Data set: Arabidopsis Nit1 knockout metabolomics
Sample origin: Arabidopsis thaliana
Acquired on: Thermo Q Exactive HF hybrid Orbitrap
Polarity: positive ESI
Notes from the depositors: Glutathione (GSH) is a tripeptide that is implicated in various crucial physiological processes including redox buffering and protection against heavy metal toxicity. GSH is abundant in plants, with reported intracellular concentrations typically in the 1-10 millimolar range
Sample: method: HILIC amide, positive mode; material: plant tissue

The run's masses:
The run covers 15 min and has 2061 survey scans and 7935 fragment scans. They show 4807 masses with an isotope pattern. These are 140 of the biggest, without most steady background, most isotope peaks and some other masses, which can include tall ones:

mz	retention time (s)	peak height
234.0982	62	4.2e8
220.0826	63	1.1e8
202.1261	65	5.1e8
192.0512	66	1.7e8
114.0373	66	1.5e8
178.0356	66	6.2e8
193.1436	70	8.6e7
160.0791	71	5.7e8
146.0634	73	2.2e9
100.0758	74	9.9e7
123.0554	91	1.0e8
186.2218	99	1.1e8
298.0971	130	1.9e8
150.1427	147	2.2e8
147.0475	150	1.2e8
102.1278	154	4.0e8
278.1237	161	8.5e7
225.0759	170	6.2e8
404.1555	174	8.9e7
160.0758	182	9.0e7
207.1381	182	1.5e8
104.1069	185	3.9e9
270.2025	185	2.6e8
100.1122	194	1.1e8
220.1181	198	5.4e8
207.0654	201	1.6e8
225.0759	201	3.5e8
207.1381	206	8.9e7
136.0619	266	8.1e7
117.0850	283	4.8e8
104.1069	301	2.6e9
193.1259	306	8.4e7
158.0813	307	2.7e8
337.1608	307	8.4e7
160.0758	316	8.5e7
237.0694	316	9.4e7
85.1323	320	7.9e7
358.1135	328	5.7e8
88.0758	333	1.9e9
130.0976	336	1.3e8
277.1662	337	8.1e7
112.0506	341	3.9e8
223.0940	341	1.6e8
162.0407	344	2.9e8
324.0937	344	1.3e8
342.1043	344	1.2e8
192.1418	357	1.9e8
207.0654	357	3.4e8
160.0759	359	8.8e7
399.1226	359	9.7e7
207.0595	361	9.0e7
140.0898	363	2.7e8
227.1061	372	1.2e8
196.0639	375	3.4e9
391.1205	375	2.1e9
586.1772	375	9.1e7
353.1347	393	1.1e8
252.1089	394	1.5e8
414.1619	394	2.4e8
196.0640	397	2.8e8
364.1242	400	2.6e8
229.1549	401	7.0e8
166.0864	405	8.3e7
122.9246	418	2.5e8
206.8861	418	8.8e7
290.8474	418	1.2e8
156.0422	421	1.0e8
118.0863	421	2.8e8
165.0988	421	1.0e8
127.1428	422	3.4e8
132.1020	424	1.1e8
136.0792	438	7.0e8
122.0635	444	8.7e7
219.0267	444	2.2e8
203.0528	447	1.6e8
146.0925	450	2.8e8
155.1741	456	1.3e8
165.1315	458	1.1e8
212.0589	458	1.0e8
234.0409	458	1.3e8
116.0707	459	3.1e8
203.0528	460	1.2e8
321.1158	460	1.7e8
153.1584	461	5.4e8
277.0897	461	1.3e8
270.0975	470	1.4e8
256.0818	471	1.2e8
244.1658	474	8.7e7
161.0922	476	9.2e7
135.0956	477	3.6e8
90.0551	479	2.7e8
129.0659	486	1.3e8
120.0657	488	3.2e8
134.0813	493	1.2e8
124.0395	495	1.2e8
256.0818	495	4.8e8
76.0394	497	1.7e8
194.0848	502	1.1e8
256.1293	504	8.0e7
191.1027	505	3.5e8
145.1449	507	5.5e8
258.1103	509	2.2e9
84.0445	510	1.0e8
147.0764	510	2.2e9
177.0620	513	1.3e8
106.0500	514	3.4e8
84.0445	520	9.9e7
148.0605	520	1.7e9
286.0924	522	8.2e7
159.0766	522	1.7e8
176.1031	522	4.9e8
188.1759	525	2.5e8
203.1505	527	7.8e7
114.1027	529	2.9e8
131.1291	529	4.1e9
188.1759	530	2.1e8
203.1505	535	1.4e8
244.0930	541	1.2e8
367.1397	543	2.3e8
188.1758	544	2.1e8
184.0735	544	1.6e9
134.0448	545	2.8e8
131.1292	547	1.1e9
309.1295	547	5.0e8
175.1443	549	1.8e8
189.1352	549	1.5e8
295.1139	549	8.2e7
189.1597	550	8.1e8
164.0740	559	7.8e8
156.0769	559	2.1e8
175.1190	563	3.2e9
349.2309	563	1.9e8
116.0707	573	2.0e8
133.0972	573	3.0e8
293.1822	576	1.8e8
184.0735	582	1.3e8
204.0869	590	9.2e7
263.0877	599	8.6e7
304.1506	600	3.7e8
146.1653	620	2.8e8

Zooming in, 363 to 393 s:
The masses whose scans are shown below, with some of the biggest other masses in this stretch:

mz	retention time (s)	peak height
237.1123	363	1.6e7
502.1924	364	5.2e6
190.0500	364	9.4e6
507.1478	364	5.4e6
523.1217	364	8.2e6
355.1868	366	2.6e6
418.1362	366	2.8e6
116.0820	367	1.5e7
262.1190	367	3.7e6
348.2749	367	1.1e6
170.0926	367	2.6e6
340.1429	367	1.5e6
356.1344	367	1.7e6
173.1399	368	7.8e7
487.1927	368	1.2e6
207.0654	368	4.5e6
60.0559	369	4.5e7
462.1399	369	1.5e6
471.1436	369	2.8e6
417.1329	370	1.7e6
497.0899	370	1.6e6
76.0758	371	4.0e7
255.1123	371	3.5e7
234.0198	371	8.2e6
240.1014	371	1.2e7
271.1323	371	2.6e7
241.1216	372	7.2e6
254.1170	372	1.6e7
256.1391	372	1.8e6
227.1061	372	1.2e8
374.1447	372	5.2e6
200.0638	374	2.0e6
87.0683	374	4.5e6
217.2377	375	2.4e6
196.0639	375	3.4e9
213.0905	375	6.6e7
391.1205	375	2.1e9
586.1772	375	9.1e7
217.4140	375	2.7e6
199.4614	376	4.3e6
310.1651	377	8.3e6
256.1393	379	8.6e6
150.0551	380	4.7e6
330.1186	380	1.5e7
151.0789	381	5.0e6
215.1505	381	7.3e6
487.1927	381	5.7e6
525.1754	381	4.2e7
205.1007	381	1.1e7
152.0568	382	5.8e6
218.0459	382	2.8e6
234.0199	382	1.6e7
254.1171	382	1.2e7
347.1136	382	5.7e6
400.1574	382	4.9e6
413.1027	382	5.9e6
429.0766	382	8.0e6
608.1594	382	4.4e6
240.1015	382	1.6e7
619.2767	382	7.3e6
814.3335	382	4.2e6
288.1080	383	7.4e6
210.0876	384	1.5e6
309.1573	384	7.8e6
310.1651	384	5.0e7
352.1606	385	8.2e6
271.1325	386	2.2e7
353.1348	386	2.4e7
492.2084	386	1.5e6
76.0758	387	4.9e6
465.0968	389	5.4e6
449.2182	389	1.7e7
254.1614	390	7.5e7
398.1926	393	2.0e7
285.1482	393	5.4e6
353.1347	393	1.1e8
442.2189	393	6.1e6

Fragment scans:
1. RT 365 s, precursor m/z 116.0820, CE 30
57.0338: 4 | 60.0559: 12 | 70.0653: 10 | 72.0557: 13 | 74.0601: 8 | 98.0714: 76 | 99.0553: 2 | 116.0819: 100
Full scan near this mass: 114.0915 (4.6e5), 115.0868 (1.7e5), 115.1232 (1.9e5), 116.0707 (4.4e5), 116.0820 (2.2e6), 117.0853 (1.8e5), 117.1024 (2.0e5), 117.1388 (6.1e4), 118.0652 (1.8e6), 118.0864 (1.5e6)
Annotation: C4H10N3O+; most likely C4H9N3O as [M+H]+. No structure assigned.
Annotated peaks:
116.0819 C4H10N3O+ precursor
98.0714 C4H8N3+ loss of H2O
74.0601 C3H8NO+ loss of CH2N2
57.0338 C3H5O+ loss of CH5N3
Structure candidates for C4H9N3O [M+H]+, most likely first:
2-amino-1,4,5,6-tetrahydropyrimidin-6-ol, NC1=NCCC(O)N1 34%
2-(3-oxopropyl)guanidine, NC(N)=NCCC=O 4%
something else 62%

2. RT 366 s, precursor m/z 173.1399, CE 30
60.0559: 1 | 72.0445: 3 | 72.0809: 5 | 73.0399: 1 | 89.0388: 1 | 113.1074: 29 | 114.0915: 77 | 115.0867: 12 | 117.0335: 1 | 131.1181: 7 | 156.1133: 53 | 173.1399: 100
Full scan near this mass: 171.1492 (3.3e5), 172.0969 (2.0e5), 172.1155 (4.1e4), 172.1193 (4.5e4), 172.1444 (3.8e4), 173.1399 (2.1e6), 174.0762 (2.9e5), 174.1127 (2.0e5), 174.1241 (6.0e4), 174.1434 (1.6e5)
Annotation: Level 2: Acetylagmatine | C7H16N4O | [M+H]+ | CC(=O)NCCCCN=C(N)N.
Annotated peaks:
173.1399 C7H17N4O+ precursor
156.1133 C7H14N3O+ loss of NH3
131.1181 C6H15N2O+ loss of CH2N2
115.0867 C5H11N2O+ loss of C2H6N2
114.0915 C6H12NO+ (piece *CCCCNC(C)=O)
113.1074 C6H13N2+ loss of CH4N2O

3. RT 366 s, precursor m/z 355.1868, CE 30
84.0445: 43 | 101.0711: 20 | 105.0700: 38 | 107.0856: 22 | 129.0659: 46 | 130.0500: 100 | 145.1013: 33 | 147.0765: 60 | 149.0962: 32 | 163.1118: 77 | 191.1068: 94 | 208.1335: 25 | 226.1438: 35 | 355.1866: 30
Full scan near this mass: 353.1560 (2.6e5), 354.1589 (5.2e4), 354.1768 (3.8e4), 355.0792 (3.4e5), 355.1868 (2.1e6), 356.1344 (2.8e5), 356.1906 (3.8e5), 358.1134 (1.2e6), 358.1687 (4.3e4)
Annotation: C17H27N2O6+; most likely C17H26N2O6 as [M+H]+. No structure assigned. Likely class: Carboxylic acids and derivatives.
Annotated peaks:
355.1866 C17H27N2O6+ precursor
226.1438 C12H20NO3+
208.1335 C12H18NO2+
191.1068 C12H15O2+
163.1118 C11H15O+
149.0962 C10H13O+
147.0765 C5H11N2O3+
145.1013 C11H13+
130.0500 C5H8NO3+
129.0659 C5H9N2O2+
107.0856 C8H11+
105.0700 C8H9+
101.0711 C4H9N2O+
84.0445 C4H6NO+

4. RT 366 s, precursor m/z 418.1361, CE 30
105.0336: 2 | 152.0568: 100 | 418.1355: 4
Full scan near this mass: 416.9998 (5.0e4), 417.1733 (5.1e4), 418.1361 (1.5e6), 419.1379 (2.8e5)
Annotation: C18H20N5O7+; most likely C18H19N5O7 as [M+H]+. No structure assigned. Likely class: Purine nucleosides.
Annotated peaks:
418.1355 C18H20N5O7+ precursor
152.0568 C5H6N5O+

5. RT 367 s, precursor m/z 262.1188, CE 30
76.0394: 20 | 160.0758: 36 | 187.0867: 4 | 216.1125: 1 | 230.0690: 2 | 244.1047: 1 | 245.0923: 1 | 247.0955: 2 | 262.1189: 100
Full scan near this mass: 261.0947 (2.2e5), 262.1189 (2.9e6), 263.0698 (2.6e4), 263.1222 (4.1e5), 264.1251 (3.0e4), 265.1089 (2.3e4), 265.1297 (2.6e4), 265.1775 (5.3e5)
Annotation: C13H16N3O3+; most likely C13H15N3O3 as [M+H]+. No structure assigned.
Annotated peaks:
262.1189 C13H16N3O3+ precursor
216.1125 C12H14N3O+ loss of CH2O2
187.0867 C11H11N2O+ loss of C2H5NO2
160.0758 C10H10NO+
76.0394 C2H6NO2+

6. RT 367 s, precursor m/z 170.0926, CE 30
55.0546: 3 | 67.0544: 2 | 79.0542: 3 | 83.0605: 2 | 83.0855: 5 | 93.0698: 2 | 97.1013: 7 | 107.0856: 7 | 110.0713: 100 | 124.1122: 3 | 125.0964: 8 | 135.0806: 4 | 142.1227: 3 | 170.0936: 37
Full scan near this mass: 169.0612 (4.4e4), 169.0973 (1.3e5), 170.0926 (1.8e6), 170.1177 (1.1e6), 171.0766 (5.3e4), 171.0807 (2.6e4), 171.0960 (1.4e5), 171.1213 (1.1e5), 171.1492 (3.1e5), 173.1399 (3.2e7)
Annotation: [M+H]+ of C7H11N3O2, probably Histidine methyl ester, COC(=O)C(N)Cc1c[nH]cn1. Likely class: Carboxylic acids and derivatives.
Annotated peaks:
170.0936 C7H12N3O2+ precursor
110.0713 C5H8N3+ histidine immonium
83.0855 C6H11+ loss of CHN3O2
Structure candidates for C7H11N3O2 [M+H]+, most likely first:
Histidine methyl ester, COC(=O)C(N)Cc1c[nH]cn1 78%
something else 22%

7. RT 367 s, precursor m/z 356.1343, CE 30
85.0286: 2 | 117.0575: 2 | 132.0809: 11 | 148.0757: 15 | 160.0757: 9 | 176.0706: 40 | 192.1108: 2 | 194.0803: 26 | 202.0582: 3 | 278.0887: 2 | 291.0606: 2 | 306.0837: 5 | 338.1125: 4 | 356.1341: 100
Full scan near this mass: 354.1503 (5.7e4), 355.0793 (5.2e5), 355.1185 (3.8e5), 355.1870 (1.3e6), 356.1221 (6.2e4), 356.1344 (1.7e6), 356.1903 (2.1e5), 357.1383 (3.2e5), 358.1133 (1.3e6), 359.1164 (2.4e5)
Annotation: Tentative composition C16H22NO8+.
Annotated peaks:
356.1341 C16H22NO8+ precursor
176.0706 C10H10NO2+
160.0757 C10H10NO+
148.0757 C9H10NO+
132.0809 C9H10N+
85.0286 C4H5O2+

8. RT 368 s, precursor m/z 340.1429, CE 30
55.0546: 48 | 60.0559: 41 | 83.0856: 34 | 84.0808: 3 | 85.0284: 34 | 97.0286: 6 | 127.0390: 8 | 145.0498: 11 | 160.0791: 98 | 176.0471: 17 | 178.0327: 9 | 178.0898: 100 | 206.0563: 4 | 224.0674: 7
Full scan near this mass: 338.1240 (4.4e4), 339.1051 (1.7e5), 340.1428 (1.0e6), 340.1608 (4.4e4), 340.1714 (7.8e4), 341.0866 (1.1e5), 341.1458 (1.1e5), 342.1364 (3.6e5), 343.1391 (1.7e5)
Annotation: C13H26NO7S+; most likely C13H25NO7S as [M+H]+. No structure assigned.
Annotated peaks:
178.0898 C7H16NO2S+
178.0327 C9H8NOS+
176.0471 C10H8O3+•
160.0791 C7H14NOS+
145.0498 C6H9O4+
127.0390 C6H7O3+
97.0286 C5H5O2+
85.0284 C4H5O2+
83.0856 C6H11+
55.0546 C4H7+

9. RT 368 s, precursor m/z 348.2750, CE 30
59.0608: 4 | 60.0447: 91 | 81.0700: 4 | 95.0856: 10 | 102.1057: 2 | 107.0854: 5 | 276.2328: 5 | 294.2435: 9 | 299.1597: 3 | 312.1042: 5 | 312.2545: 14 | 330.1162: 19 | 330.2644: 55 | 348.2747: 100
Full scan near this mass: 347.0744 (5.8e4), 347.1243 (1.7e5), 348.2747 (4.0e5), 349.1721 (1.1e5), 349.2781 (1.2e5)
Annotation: C18H38NO5+; most likely C18H37NO5 as [M+H]+. No structure assigned.
Annotated peaks:
348.2747 C18H38NO5+ precursor
330.2644 C18H36NO4+ loss of H2O
312.2545 C18H34NO3+ loss of 2 H2O
294.2435 C18H32NO2+ loss of 3 H2O
276.2328 C18H30NO+
107.0854 C8H11+
95.0856 C7H11+
81.0700 C6H9+
60.0447 C2H6NO+

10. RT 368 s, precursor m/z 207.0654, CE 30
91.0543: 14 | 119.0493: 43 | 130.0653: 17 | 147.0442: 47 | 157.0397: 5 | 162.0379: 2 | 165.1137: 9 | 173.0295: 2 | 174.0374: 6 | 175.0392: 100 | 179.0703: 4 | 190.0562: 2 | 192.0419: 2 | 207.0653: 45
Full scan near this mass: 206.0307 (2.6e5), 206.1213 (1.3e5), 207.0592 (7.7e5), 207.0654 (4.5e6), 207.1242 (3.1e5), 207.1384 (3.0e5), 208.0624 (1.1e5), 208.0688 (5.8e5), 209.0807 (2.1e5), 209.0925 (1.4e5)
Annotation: The ion is C11H11O4+.
Annotated peaks:
207.0653 C11H11O4+ precursor
179.0703 C10H11O3+ loss of CO
175.0392 C10H7O3+ loss of CH4O
147.0442 C9H7O2+ loss of C2H4O2
119.0493 C8H7O+ loss of C3H4O3
91.0543 C7H7+

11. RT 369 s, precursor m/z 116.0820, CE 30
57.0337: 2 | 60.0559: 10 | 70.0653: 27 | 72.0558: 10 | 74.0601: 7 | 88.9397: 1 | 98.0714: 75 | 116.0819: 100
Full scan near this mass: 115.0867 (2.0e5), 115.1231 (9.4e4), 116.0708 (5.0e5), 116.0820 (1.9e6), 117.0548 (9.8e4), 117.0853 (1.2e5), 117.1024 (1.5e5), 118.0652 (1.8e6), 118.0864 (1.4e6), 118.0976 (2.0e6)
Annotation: C4H10N3O+; most likely C4H9N3O as [M+H]+. No structure assigned.
Annotated peaks:
116.0819 C4H10N3O+ precursor
98.0714 C4H8N3+ loss of H2O
74.0601 C3H8NO+ loss of CH2N2
Structure candidates for C4H9N3O [M+H]+, most likely first:
2-amino-1,4,5,6-tetrahydropyrimidin-6-ol, NC1=NCCC(O)N1 34%
2-(3-oxopropyl)guanidine, NC(N)=NCCC=O 4%
something else 62%

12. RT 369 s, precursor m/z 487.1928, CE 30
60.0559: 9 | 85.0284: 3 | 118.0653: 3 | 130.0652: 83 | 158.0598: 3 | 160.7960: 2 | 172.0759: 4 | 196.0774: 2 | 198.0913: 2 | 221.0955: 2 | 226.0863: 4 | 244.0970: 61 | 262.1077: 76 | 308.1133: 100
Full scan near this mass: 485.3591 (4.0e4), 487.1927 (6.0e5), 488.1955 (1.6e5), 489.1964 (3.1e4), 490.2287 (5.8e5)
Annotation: The ion is C21H31N2O11+.
Annotated peaks:
308.1133 C15H18NO6+
262.1077 C14H16NO4+
244.0970 C14H14NO3+
172.0759 C11H10NO+
130.0652 C9H8N+

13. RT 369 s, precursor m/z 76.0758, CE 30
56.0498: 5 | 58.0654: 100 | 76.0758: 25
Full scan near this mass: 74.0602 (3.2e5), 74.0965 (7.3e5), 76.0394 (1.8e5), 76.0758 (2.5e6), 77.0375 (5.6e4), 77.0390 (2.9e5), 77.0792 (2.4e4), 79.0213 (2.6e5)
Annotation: [M+H]+ of C3H9NO, probably N-Methylethanolamine, CNCCO.
Annotated peaks:
76.0758 C3H10NO+ precursor
58.0654 C3H8N+ loss of H2O
Structure candidates for C3H9NO [M+H]+, most likely first:
N-Methylethanolamine, CNCCO 74%
Trimethylamine N-oxide, C[N+](C)(C)[O-] 4%
something else 22%

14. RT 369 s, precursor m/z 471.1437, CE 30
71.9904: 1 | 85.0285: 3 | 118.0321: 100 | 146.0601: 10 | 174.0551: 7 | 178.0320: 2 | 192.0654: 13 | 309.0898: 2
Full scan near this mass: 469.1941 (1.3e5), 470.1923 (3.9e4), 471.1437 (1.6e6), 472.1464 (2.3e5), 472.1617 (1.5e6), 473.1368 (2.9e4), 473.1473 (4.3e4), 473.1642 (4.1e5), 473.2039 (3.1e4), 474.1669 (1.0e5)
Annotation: Tentative formulas, best first: C20H27N2O9S+, score 0.82. Top candidate: [M+H]+ of C20H26N2O9S. Under C20H27N2O9S+: assigned product ions: 192.0654 C10H10NO3+, 174.0551 C10H8NO2+, 146.0601 C9H8NO+, 118.0321 C4H8NOS+.

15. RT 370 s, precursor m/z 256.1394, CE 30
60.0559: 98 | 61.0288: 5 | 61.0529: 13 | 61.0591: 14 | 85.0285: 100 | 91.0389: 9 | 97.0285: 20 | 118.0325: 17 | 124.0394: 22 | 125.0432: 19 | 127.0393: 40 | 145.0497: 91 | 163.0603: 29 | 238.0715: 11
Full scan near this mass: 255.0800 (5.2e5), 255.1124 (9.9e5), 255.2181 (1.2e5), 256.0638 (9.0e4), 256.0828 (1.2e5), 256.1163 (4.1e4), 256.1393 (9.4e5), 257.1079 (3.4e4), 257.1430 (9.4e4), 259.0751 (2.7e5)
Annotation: The ion is C9H22NO7+.
Annotated peaks:
163.0603 C6H11O5+
145.0497 C6H9O4+
127.0393 C6H7O3+
97.0285 C5H5O2+
91.0389 C3H7O3+
85.0285 C4H5O2+
61.0288 C2H5O2+

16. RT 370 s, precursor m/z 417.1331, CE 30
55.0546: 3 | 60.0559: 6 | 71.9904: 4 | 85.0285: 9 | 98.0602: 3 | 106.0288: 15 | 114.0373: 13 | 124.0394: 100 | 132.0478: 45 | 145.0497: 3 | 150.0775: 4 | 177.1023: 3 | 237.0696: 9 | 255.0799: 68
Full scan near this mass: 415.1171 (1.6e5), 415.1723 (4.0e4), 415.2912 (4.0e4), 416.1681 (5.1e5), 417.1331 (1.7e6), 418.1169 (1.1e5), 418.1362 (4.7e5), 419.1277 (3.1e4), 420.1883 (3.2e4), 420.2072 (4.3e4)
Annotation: Tentative composition C17H25N2O8S+.
Annotated peaks:
255.0799 C11H15N2O3S+
237.0696 C11H13N2O2S+
132.0478 C5H10NOS+
124.0394 C6H6NO2+
114.0373 C5H8NS+
106.0288 C6H4NO+
85.0285 C4H5O2+
Structure candidates for C17H24N2O8S [M+H]+, most likely first:
O=C(OCCCCC(=NO)SC1OC(CO)C(O)C(O)C1O)c1cccnc1 (in silico) 16%
something else 84%

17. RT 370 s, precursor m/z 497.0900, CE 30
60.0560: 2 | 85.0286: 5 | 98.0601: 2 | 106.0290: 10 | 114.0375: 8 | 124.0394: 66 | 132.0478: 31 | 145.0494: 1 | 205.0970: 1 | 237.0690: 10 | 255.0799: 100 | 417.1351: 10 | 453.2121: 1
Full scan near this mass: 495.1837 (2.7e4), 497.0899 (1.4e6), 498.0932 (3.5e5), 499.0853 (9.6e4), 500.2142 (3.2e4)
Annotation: C17H25N2O11S2+; most likely C17H24N2O11S2 as [M+H]+. No structure assigned.
Annotated peaks:
255.0799 C11H15N2O3S+
237.0690 C11H13N2O2S+
132.0478 C5H10NOS+
124.0394 C6H6NO2+
114.0375 C5H8NS+
106.0290 C6H4NO+
85.0286 C4H5O2+
Structure candidates for C17H24N2O11S2 [M+H]+, most likely first:
O=C(OCCCCC(=NOS(=O)(=O)O)SC1OC(CO)C(O)C(O)C1O)c1cccnc1 (in silico) 22%
something else 78%

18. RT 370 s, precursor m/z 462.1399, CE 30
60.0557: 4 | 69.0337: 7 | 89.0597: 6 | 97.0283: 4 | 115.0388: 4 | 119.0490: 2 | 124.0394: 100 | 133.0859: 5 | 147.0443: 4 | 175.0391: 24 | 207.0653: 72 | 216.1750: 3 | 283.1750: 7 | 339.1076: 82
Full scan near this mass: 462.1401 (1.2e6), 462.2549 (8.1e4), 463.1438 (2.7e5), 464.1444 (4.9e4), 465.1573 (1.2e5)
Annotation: Tentative composition C22H24NO10+.
Annotated peaks:
339.1076 C16H19O8+
207.0653 C11H11O4+
175.0391 C10H7O3+
147.0443 C9H7O2+
133.0859 C6H13O3+
124.0394 C6H6NO2+
89.0597 C4H9O2+
69.0337 C4H5O+

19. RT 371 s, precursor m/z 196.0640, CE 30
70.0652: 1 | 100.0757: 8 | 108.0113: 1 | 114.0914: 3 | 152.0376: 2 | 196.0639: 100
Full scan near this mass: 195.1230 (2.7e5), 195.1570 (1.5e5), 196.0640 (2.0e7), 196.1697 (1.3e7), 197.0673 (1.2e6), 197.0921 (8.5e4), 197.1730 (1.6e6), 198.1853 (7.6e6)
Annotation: [M+H]+, C6H13NO4S, O1CCN(CCS(=O)(=O)O)CC1, MES [level 2]. Belongs to Organoheterocyclic compounds / Oxazinanes.
Annotated peaks:
196.0639 C6H14NO4S+ precursor
152.0376 C4H10NO3S+ loss of C2H4O
114.0914 C6H12NO+ (piece *CCN1CCOCC1)
108.0113 C2H6NO2S+ loss of C4H8O2
100.0757 C5H10NO+ methylene-morpholinium
70.0652 C4H8N+

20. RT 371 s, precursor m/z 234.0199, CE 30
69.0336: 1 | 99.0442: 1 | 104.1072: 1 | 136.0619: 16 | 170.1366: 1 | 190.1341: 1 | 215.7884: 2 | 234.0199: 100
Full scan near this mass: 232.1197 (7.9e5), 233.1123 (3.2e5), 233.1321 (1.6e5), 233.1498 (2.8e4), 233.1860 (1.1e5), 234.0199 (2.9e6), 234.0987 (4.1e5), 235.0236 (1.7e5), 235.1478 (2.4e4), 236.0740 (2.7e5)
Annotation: The ion is C6H13KNO4S+. This ion alone may not settle the call.

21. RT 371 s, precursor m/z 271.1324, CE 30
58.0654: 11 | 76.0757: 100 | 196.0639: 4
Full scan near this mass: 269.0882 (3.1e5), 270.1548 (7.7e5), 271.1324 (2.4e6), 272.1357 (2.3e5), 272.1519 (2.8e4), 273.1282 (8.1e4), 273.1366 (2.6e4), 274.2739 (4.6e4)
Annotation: Tentative composition C9H23N2O5S+.
Annotated peaks:
196.0639 C6H14NO4S+ loss of C3H9NO
76.0757 C3H10NO+
58.0654 C3H8N+

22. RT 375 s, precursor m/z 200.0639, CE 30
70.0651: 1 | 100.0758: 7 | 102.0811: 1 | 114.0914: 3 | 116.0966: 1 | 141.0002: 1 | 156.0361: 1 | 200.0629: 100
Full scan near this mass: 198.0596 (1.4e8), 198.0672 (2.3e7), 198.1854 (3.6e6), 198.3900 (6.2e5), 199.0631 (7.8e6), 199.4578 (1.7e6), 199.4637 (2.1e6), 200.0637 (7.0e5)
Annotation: Unknown.

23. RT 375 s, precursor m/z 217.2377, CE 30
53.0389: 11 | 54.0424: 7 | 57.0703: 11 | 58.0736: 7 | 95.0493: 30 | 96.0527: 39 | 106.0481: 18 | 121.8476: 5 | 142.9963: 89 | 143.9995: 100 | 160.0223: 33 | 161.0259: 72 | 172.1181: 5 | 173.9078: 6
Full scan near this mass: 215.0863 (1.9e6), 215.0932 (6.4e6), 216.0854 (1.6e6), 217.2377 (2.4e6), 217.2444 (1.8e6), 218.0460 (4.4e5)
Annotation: Not annotated.

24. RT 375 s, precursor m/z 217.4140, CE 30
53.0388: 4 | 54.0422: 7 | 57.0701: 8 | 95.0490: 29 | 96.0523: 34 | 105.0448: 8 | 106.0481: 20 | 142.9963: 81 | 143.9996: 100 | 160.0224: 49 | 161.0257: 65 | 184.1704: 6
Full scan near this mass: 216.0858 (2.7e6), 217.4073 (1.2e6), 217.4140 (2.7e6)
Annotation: No confident match or formula.

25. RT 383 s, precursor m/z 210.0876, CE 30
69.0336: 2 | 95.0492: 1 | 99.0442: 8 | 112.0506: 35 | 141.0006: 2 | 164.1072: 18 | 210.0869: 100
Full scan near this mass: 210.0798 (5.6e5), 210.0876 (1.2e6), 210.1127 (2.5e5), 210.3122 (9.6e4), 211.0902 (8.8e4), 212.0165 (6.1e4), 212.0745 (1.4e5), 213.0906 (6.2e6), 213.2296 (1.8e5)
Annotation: The ion is C9H12N3O3+.
Annotated peaks:
210.0869 C9H12N3O3+ precursor
112.0506 C4H6N3O+ loss of C5H6O2
99.0442 C5H7O2+
69.0336 C4H5O+

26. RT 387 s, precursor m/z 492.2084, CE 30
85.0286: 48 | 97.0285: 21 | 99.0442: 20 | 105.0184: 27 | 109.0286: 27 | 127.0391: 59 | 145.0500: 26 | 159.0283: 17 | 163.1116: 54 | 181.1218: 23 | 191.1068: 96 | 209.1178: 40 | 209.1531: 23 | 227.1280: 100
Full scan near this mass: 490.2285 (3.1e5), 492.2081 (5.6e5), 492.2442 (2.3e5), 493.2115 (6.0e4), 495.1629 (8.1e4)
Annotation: C21H34NO12+; most likely C21H30O12 as [M+NH4]+. No structure assigned.
Annotated peaks:
227.1280 C12H19O4+
209.1531 C13H21O2+
209.1178 C12H17O3+
191.1068 C12H15O2+
181.1218 C11H17O2+
163.1116 C11H15O+
159.0283 C6H7O5+
145.0500 C6H9O4+
127.0391 C6H7O3+
109.0286 C6H5O2+
105.0184 C3H5O4+
99.0442 C5H7O2+
97.0285 C5H5O2+
85.0286 C4H5O2+

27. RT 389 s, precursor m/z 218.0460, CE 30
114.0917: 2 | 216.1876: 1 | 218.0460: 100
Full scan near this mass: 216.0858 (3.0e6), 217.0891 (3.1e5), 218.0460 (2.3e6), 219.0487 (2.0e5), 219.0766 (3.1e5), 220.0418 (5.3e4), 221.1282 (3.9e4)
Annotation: [M+Na]+ of C6H13NO4S; probably MES, O=S(=O)(O)CCN1CCOCC1 or a near isomer. This scan alone may not settle the call.
Annotated peaks:
218.0460 C6H13NNaO4S+ precursor
114.0917 C6H12NO+
Structure candidates for C6H13NO4S [M+Na]+, most likely first:
MES, O=S(=O)(O)CCN1CCOCC1 16%
something else 84%

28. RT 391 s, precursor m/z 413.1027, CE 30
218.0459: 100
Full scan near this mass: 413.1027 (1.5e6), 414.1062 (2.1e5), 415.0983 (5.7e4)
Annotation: Appears at about the same time as scan 27, and together they fit one molecule, C6H13NO4S, as [M+Na]+ there and [2M+Na]+ here. Tentatively MES, O=S(=O)(O)CCN1CCOCC1 or a related isomer (C6H13NO4S, [2M+Na]+). This ion alone may not settle the call.

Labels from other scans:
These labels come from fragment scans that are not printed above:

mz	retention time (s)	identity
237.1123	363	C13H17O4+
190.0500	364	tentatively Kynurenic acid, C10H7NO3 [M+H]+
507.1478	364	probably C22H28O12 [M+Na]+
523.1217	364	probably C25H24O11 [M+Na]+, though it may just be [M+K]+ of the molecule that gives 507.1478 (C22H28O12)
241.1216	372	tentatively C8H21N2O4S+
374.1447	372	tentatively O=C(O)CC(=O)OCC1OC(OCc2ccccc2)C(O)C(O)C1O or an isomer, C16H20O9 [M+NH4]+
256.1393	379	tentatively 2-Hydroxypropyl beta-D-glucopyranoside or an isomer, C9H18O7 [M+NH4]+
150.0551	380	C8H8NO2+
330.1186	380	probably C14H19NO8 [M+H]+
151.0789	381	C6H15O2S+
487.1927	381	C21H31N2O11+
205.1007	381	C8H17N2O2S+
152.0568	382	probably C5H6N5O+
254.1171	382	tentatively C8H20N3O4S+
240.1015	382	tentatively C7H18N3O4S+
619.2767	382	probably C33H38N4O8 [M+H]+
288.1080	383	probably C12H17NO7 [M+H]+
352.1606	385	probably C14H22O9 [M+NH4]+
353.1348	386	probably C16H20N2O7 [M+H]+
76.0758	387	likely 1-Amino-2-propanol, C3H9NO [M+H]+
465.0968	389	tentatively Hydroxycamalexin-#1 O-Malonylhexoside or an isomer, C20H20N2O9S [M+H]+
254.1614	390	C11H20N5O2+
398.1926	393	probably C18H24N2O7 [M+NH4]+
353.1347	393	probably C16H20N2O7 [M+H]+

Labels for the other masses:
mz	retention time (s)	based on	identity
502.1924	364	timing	probably [M+NH4]+ of the molecule that gives 507.1478 (C22H28O12)
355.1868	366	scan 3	probably C17H26N2O6 [M+H]+
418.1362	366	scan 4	probably C18H19N5O7 [M+H]+
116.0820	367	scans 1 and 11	probably C4H9N3O [M+H]+
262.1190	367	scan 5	probably C13H15N3O3 [M+H]+
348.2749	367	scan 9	probably C18H37NO5 [M+H]+
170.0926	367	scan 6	likely Histidine methyl ester, C7H11N3O2 [M+H]+
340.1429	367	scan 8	probably C13H25NO7S [M+H]+
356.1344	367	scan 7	tentatively C16H22NO8+
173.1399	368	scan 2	putatively Acetylagmatine, C7H16N4O [M+H]+
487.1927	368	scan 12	C21H31N2O11+
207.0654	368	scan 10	C11H11O4+
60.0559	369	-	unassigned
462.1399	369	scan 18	tentatively C22H24NO10+
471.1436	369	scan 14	unassigned
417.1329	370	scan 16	tentatively C17H25N2O8S+
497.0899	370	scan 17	probably C17H24N2O11S2 [M+H]+
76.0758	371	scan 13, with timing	likely N-Methylethanolamine, C3H9NO [M+H]+, though it may just be an in-source fragment of the molecule that gives 271.1323 (tentatively C9H23N2O5S+)
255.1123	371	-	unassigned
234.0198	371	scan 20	probably C6H13KNO4S+
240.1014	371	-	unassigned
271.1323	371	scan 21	tentatively C9H23N2O5S+
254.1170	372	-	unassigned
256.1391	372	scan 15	C9H22NO7+
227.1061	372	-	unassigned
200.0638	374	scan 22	unassigned
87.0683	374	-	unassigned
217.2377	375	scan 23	unassigned
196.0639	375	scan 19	putatively MES, C6H13NO4S [M+H]+, usually a lab contaminant
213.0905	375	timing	probably [M+NH4]+ of the molecule that gives 196.0639 (putatively MES), usually a lab contaminant
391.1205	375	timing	probably [2M+H]+ of the molecule that gives 196.0639 (putatively MES), usually a lab contaminant
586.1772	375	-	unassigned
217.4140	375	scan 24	unassigned
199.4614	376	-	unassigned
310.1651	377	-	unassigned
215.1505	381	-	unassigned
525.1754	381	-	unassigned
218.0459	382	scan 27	likely MES or an isomer, C6H13NO4S [M+Na]+, usually a lab contaminant
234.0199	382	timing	probably [M+K]+ of the molecule that gives 218.0459 (likely MES or an isomer), usually a lab contaminant
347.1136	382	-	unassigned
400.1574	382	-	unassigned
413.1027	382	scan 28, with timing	probably [2M+Na]+ of the molecule that gives 218.0459 (likely MES or an isomer), usually a lab contaminant
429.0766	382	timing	probably [2M+K]+ of the molecule that gives 218.0459 (likely MES or an isomer), usually a lab contaminant
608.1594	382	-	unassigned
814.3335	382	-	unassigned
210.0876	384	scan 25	C9H12N3O3+
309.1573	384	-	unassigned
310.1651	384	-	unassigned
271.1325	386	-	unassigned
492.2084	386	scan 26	probably C21H30O12 [M+NH4]+
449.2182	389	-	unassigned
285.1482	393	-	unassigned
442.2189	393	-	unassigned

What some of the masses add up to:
- At 364 s, 2 masses probably come from one molecule, C22H28O12: 507.1478 [M+Na]+ and 502.1924 [M+NH4]+.
- At 375 s, 3 masses probably come from one molecule, putatively MES (C6H13NO4S), usually a lab contaminant: 196.0639 [M+H]+, 213.0905 [M+NH4]+ and 391.1205 [2M+H]+.
- At 382 s, 4 masses probably come from one molecule, likely MES or an isomer (C6H13NO4S), usually a lab contaminant: 218.0459 [M+Na]+, 234.0199 [M+K]+, 413.1027 [2M+Na]+ and 429.0766 [2M+K]+.